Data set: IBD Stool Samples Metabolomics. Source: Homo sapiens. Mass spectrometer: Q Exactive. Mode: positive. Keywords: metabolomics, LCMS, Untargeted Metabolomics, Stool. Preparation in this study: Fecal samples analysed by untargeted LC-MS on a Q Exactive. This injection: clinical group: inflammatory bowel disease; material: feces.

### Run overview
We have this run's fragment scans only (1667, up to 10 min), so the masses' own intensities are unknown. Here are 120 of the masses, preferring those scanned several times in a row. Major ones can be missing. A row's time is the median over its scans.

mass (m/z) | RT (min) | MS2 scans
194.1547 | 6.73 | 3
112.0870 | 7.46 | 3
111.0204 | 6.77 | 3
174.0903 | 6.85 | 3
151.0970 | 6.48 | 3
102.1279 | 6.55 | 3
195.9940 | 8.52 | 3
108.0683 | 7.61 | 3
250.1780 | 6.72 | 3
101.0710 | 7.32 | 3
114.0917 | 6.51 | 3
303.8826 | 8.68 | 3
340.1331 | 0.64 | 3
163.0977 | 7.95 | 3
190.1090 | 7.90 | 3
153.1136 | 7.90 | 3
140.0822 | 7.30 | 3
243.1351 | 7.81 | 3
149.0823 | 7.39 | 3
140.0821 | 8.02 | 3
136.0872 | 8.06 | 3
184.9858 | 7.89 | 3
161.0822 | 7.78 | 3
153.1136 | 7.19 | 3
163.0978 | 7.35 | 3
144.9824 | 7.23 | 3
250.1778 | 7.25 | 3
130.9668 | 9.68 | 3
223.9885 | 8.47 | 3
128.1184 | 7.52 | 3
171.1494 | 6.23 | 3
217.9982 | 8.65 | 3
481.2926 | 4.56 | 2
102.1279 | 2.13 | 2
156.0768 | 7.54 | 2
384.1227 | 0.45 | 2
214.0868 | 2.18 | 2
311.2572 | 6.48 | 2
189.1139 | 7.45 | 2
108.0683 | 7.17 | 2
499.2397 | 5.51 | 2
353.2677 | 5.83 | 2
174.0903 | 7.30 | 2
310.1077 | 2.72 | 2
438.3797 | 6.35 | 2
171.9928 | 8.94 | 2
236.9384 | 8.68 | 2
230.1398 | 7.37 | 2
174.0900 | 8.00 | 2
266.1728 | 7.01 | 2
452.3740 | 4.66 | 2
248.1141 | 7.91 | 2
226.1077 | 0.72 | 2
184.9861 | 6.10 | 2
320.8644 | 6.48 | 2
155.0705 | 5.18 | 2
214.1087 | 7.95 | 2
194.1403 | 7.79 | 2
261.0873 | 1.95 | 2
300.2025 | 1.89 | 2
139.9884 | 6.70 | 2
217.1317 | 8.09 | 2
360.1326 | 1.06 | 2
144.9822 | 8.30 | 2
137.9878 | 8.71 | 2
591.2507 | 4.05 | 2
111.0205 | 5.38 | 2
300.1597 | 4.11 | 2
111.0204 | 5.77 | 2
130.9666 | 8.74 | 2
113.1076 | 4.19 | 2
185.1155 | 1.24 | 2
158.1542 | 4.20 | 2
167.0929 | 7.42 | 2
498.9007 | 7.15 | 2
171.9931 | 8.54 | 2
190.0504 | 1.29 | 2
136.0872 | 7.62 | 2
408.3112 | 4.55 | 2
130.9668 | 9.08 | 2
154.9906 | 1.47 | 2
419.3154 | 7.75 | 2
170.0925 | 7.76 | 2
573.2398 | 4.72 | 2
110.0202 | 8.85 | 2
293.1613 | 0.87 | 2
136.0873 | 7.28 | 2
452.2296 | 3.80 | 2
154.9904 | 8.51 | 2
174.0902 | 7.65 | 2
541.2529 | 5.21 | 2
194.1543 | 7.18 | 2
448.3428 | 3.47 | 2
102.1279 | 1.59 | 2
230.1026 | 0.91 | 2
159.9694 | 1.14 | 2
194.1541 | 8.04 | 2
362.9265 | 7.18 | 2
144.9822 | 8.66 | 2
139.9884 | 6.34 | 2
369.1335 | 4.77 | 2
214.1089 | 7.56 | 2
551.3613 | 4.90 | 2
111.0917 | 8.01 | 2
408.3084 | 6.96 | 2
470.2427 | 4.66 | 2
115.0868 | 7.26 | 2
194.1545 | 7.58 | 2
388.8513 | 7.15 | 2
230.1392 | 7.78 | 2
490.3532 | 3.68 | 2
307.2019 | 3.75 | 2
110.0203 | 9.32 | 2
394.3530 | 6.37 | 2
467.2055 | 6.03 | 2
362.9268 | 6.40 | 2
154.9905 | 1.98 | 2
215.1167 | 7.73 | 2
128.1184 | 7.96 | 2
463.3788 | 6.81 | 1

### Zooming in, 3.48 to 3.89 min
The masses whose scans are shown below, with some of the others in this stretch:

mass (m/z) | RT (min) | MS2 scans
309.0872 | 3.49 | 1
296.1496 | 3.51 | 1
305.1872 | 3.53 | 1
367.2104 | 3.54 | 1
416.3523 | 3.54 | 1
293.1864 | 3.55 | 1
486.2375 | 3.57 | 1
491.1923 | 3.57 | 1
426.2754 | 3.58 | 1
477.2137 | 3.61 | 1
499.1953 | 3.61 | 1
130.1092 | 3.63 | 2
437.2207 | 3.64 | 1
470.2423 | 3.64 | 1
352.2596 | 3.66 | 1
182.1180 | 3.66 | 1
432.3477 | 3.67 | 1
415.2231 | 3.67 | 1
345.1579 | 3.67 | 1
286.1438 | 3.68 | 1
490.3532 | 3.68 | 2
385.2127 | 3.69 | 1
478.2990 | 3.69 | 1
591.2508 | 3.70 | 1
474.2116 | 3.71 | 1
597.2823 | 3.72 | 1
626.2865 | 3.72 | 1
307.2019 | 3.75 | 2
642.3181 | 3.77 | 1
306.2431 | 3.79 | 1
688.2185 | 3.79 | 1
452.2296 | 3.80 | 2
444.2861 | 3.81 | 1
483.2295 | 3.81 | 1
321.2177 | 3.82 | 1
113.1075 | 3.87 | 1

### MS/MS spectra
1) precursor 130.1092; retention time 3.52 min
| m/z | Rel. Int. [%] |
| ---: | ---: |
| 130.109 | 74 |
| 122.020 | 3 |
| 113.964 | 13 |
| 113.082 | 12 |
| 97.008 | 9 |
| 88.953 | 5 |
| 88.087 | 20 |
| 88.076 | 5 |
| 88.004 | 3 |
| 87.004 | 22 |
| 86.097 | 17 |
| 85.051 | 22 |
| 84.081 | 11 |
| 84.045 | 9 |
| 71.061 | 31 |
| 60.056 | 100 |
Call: C4H12N5+; most likely C4H11N5 as [M+H]+. No structure assigned. (p = 0.99).
Peaks:
130.109: C4H12N5+ (precursor)
113.082: C4H9N4+ (NH3 lost)
88.087: C3H10N3+ (CH2N2 lost)
71.061: C3H7N2+ (CH5N3 lost)

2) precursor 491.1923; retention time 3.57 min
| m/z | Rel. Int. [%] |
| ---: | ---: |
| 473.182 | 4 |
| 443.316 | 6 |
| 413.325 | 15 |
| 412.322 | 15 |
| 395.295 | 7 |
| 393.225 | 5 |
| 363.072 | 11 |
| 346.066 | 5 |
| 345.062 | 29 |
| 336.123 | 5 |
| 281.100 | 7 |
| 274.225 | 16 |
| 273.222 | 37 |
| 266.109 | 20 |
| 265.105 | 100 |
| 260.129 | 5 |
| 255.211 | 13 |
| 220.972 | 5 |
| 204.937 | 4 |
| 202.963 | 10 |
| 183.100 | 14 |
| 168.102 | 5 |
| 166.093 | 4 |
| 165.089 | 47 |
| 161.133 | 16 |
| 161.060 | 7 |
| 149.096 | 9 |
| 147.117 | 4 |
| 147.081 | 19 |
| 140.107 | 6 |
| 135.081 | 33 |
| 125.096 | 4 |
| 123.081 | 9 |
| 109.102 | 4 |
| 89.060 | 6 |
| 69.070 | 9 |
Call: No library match. No confident formula. By mass alone: 161.133 C12H17+, 149.096 C10H13O+, 140.107 C8H14NO+, 135.081 C9H11O+, 123.081 C8H11O+, 89.060 C4H9O2+, 69.070 C5H9+.

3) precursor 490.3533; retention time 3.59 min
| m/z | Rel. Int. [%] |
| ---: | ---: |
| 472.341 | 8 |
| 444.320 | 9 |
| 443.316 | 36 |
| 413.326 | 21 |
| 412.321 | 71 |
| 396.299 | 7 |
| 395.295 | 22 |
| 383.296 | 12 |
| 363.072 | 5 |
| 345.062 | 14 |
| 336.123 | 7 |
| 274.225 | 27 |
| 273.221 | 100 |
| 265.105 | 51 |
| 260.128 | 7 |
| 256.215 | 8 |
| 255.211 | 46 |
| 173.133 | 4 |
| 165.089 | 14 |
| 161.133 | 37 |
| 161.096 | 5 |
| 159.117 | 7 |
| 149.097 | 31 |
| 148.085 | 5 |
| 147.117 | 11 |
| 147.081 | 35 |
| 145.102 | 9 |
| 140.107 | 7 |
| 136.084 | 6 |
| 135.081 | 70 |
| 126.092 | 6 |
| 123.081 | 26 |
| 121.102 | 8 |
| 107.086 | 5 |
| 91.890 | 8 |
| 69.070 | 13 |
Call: The ion is C29H48NO5+. (p = 0.97). Class: Steroids and steroid derivatives.
Peaks:
472.341: C29H46NO4+ (H2O lost)
443.316: C28H43O4+ (CH5NO lost)
412.321: C27H42NO2+ (C2H6O3 lost)
395.295: C27H39O2+
383.296: C26H39O2+ (C3H9NO3 lost)
273.221: C19H29O+
260.128: C15H18NO3+
255.211: C19H27+
173.133: C13H17+
161.133: C12H17+
161.096: C11H13O+
159.117: C12H15+
149.097: C10H13O+
147.117: C11H15+
147.081: C10H11O+
145.102: C11H13+
140.107: C8H14NO+
135.081: C9H11O+
126.092: C7H12NO+
123.081: C8H11O+
121.102: C9H13+
107.086: C8H11+
69.070: C5H9+

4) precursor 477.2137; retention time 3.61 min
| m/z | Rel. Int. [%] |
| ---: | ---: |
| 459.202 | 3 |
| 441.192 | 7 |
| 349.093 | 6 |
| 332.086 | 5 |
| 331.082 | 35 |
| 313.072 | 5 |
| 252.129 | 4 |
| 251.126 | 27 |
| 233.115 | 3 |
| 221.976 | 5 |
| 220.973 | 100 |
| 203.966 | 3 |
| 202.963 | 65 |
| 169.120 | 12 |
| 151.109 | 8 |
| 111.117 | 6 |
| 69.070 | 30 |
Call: C20H38NaO9S+; most likely C20H38O9S as [M+Na]+. No structure assigned. (p = 0.86).
Peaks:
349.093: C12H22NaO8S+ (C8H16O lost)
331.082: C12H20NaO7S+ (C8H18O2 lost)
251.126: C12H20NaO4+
220.973: C4H6NaO7S+
202.963: C4H4NaO6S+
169.120: C8H18NaO2+
151.109: C8H16NaO+
111.117: C8H15+
69.070: C5H9+

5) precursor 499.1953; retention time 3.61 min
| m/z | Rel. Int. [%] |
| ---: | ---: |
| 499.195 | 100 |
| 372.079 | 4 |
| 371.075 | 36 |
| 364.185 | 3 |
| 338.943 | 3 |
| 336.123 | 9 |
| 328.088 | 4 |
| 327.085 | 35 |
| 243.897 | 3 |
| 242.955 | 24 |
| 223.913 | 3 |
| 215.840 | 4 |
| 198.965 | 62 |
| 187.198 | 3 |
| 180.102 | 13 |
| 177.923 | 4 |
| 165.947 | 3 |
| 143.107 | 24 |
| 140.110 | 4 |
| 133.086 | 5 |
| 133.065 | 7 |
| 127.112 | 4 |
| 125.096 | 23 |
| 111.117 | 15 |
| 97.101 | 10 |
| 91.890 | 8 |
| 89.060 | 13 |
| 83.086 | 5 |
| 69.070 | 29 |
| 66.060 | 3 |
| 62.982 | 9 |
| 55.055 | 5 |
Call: Elutes with scan 4, and the two masses fit one molecule, C20H38O9S, as [M+Na]+ there and [M+2Na-H]+ here. From this scan alone: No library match. No confident formula. By mass alone: 143.107 C8H15O2+, 133.086 C6H13O3+, 127.112 C8H15O+, 125.096 C8H13O+, 111.117 C8H15+, 97.101 C7H13+, 89.060 C4H9O2+, 83.086 C6H11+, 69.070 C5H9+, 55.055 C4H7+. Often a marker: 89.060 (polyethylene glycol unit); isomers are possible.

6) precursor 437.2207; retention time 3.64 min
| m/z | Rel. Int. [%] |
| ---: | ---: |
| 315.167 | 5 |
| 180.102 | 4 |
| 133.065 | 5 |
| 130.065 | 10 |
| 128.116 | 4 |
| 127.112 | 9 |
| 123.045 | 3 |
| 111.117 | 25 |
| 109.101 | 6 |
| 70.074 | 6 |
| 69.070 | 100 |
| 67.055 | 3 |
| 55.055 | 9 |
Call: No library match. No confident formula. By mass alone: 130.065 C9H8N+, 127.112 C8H15O+, 111.117 C8H15+, 109.101 C8H13+, 69.070 C5H9+, 55.055 C4H7+.

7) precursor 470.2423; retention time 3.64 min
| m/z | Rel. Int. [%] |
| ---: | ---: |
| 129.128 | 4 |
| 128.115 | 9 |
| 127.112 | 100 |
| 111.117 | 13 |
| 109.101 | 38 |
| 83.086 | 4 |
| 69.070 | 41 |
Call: Ion formula probably C20H40NO9S+. This ion alone may not settle the call. (p = 0.69).
Peaks:
127.112: C8H15O+
111.117: C8H15+
109.101: C8H13+
69.070: C5H9+

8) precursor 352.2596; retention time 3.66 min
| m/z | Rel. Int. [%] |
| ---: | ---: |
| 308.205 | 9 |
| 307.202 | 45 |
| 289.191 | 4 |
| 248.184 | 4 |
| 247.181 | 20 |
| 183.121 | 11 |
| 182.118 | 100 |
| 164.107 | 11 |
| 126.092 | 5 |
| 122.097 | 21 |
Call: Ion formula probably C19H34N3O3+. (p = 0.82).
Peaks:
307.202: C17H27N2O3+ (C2H7N lost)
247.181: C15H23N2O+ (C4H11NO2 lost)
182.118: C10H16NO2+ (C9H18N2O lost)
164.107: C10H14NO+ (C9H20N2O2 lost)
126.092: C7H12NO+
122.097: C8H12N+

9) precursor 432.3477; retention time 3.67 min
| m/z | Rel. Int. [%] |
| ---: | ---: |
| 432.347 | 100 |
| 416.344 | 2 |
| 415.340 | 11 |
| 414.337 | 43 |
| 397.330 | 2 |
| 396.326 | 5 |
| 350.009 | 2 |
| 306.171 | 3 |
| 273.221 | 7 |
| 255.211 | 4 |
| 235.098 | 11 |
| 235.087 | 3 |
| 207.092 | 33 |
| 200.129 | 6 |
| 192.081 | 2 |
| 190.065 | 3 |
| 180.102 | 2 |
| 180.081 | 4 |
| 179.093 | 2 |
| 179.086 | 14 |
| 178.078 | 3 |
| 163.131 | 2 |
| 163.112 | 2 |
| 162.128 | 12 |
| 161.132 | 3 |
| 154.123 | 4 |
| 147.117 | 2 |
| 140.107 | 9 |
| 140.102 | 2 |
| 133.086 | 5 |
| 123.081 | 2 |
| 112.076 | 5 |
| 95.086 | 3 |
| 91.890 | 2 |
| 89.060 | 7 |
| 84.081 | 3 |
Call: C27H46NO3+; most likely C27H45NO3 as [M+H]+. No structure assigned. (p = 0.92).
Peaks:
432.347: C27H46NO3+ (precursor)
414.337: C27H44NO2+ (H2O lost)
396.326: C27H42NO+ (2 H2O lost)
273.221: C19H29O+ (C8H17NO2 lost)
255.211: C19H27+ (C8H19NO3 lost)
200.129: C10H18NO3+
180.102: C10H14NO2+
180.081: C13H10N+
179.086: C14H11+
163.112: C11H15O+
162.128: C11H16N+
161.132: C12H17+
154.123: C9H16NO+
147.117: C11H15+
140.107: C8H14NO+
112.076: C6H10NO+
95.086: C7H11+
84.081: C5H10N+
Candidates for C27H45NO3 [M+H]+, with the chance of each:
CC1CNC2C(C)C3C(CC4C5CCC6CC(O)CCC6(C)C5CCC43C)OC2(O)C1, p=0.08
Peimine, CC1CCC2N(C1)CC1C3CC4C(CC(O)C5CC(O)CCC54C)C3CCC1C2(C)O, p=0.04
something else, p=0.88

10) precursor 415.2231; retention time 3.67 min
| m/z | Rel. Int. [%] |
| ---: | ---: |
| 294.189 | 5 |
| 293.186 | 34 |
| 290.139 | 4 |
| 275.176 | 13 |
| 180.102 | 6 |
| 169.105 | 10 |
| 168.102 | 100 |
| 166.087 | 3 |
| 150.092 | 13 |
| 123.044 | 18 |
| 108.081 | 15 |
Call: The ion is C23H31N2O5+. (p = 0.93).
Peaks:
293.186: C16H25N2O3+ (C7H6O2 lost)
290.139: C16H20NO4+ (C7H11NO lost)
275.176: C16H23N2O2+ (C7H8O3 lost)
180.102: C10H14NO2+
168.102: C9H14NO2+
150.092: C9H12NO+
123.044: C7H7O2+
108.081: C7H10N+

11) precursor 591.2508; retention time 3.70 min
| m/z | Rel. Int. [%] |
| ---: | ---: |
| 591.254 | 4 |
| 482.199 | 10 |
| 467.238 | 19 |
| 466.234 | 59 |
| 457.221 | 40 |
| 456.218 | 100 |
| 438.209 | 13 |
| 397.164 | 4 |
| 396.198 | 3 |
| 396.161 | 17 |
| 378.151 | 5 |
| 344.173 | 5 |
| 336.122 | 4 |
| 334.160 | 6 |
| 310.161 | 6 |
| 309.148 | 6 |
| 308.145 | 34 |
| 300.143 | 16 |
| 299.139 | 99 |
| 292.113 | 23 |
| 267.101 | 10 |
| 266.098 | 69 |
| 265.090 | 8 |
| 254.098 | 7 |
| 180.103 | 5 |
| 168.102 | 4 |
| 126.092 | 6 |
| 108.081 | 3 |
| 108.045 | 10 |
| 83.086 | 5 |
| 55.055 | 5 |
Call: C33H36FN2O7+; most likely C33H35FN2O7 as [M+H]+. No structure assigned. (p = 0.95).
Peaks:
591.254: C33H36FN2O7+ (precursor)
466.234: C28H34O6+•
299.139: C17H19N2O3+
254.098: C16H13FNO+
168.102: C9H14NO2+
126.092: C7H12NO+
108.045: C6H6NO+
83.086: C6H11+
55.055: C4H7+

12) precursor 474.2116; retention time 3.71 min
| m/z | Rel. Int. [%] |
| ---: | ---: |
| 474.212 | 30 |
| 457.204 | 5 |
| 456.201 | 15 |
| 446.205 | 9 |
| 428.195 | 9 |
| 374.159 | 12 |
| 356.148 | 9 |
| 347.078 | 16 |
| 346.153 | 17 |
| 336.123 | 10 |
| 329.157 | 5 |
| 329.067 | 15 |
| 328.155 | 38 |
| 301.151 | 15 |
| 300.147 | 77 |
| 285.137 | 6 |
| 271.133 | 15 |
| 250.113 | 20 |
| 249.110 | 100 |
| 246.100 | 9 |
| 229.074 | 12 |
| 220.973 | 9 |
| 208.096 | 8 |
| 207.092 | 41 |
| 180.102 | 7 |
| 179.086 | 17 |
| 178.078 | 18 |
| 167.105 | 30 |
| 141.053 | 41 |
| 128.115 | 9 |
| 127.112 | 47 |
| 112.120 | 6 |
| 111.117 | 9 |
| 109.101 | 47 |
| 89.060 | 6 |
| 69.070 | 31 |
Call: [M+Na]+ of C24H29N5O4, probably Valeryl-4-hydroxyvalsartan, CC(O)CCC(=O)N(Cc1ccc(-c2ccccc2-c2nn[nH]n2)cc1)C(C(=O)O)C(C)C. (p = 0.80).
Peaks:
474.212: C24H29N5NaO4+ (precursor)
456.201: C24H27N5NaO3+ (H2O lost)
374.159: C19H21N5NaO2+ (C5H8O2 lost)
356.148: C19H19N5NaO+ (C5H10O3 lost)
336.123: C20H18NO4+ (C4H11N4Na lost)
329.067: C18H12NNaO4+•
300.147: C18H19N3Na+ (C6H10N2O4 lost)
285.137: C18H18N2Na+ (C6H11N3O4 lost)
271.133: C17H19O3+
249.110: C12H18NaO4+
246.100: C14H13N3Na+
229.074: C14H10N2Na+
207.092: C14H11N2+
180.102: C10H14NO2+
179.086: C14H11+
178.078: C14H10+•
167.105: C8H16NaO2+
141.053: C5H10NaO3+
127.112: C8H15O+
111.117: C8H15+
109.101: C8H13+
69.070: C5H9+
Candidates for C24H29N5O4 [M+Na]+, with the chance of each:
Valeryl-4-hydroxyvalsartan, CC(O)CCC(=O)N(Cc1ccc(-c2ccccc2-c2nn[nH]n2)cc1)C(C(=O)O)C(C)C, p=0.80
something else, p=0.20

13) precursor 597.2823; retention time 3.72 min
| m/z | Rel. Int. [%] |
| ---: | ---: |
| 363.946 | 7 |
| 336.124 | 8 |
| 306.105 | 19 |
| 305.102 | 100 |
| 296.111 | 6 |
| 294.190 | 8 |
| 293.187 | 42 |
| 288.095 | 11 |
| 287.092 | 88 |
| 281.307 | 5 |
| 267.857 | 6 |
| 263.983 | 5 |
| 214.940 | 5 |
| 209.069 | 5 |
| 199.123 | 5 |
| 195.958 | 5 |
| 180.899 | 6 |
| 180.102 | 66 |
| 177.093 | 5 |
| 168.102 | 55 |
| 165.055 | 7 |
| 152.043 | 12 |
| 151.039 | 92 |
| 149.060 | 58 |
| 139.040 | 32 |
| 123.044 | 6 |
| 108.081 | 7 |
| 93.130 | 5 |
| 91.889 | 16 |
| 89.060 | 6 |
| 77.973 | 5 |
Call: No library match. No confident formula. By mass alone: 139.040 C7H7O3+, 123.044 C7H7O2+, 108.081 C7H10N+, 89.060 C4H9O2+.

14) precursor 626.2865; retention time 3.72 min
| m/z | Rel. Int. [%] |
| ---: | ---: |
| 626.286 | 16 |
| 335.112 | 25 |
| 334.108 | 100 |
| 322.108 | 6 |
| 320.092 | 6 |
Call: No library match. Candidate ion formulas, none certain: C36H40N3O7+, score 0.17.

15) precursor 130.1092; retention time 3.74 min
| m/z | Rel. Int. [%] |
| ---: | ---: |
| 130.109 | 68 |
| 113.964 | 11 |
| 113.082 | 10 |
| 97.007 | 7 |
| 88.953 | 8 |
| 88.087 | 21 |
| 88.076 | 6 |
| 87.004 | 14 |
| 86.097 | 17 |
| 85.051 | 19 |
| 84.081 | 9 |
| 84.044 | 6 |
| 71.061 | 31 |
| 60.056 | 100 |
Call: C4H12N5+; most likely C4H11N5 as [M+H]+. No structure assigned. (p = 0.99). Class: Organonitrogen compounds.
Peaks:
130.109: C4H12N5+ (precursor)
113.082: C4H9N4+ (NH3 lost)
88.087: C3H10N3+ (CH2N2 lost)
71.061: C3H7N2+ (CH5N3 lost)

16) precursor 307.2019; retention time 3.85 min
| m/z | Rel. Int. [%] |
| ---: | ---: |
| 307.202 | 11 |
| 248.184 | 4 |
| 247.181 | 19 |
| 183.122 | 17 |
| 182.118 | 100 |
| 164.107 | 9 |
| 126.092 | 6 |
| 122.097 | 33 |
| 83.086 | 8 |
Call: Ion formula probably C17H27N2O3+. (p = 0.51).
Peaks:
307.202: C17H27N2O3+ (precursor)
247.181: C15H23N2O+ (C2H4O2 lost)
182.118: C10H16NO2+ (C7H11NO lost)
164.107: C10H14NO+ (C7H13NO2 lost)
126.092: C7H12NO+ (C10H15NO2 lost)
122.097: C8H12N+ (C9H15NO3 lost)
83.086: C6H11+

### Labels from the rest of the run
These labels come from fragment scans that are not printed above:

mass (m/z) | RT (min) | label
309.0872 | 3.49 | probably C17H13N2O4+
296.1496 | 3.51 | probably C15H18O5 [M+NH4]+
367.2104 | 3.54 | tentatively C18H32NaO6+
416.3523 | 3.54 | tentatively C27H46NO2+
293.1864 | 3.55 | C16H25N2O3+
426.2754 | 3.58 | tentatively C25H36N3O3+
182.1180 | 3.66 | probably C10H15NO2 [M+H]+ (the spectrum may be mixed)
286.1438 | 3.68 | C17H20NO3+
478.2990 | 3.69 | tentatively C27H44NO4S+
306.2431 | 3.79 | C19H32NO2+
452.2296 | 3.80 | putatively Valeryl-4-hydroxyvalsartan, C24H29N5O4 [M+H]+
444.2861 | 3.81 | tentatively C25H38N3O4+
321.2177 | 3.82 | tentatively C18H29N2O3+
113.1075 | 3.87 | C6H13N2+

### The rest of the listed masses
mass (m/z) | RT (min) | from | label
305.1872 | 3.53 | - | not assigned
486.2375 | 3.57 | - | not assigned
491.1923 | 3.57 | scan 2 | not assigned
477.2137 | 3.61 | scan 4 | probably C20H38O9S [M+Na]+
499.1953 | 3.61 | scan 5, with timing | probably [M+2Na-H]+ of the molecule that gives 477.2137 (C20H38O9S)
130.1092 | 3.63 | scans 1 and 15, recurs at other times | probably C4H11N5 [M+H]+ (perhaps background, or a peak's tail)
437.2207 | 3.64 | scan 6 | not assigned
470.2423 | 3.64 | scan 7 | tentatively C20H40NO9S+
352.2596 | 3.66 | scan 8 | tentatively C19H34N3O3+
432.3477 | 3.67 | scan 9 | probably C27H45NO3 [M+H]+
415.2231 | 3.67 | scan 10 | C23H31N2O5+
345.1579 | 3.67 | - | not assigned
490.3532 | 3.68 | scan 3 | C29H48NO5+
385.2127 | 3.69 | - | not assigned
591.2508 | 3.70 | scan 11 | probably C33H35FN2O7 [M+H]+
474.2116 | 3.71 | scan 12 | likely Valeryl-4-hydroxyvalsartan, C24H29N5O4 [M+Na]+
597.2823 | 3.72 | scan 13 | not assigned
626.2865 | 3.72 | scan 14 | not assigned
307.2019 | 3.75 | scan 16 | tentatively C17H27N2O3+
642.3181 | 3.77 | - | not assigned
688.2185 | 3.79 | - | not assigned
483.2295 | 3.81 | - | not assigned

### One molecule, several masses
- At 3.61 min, 2 masses probably come from one molecule, C20H38O9S: 477.2137 [M+Na]+ and 499.1953 [M+2Na-H]+.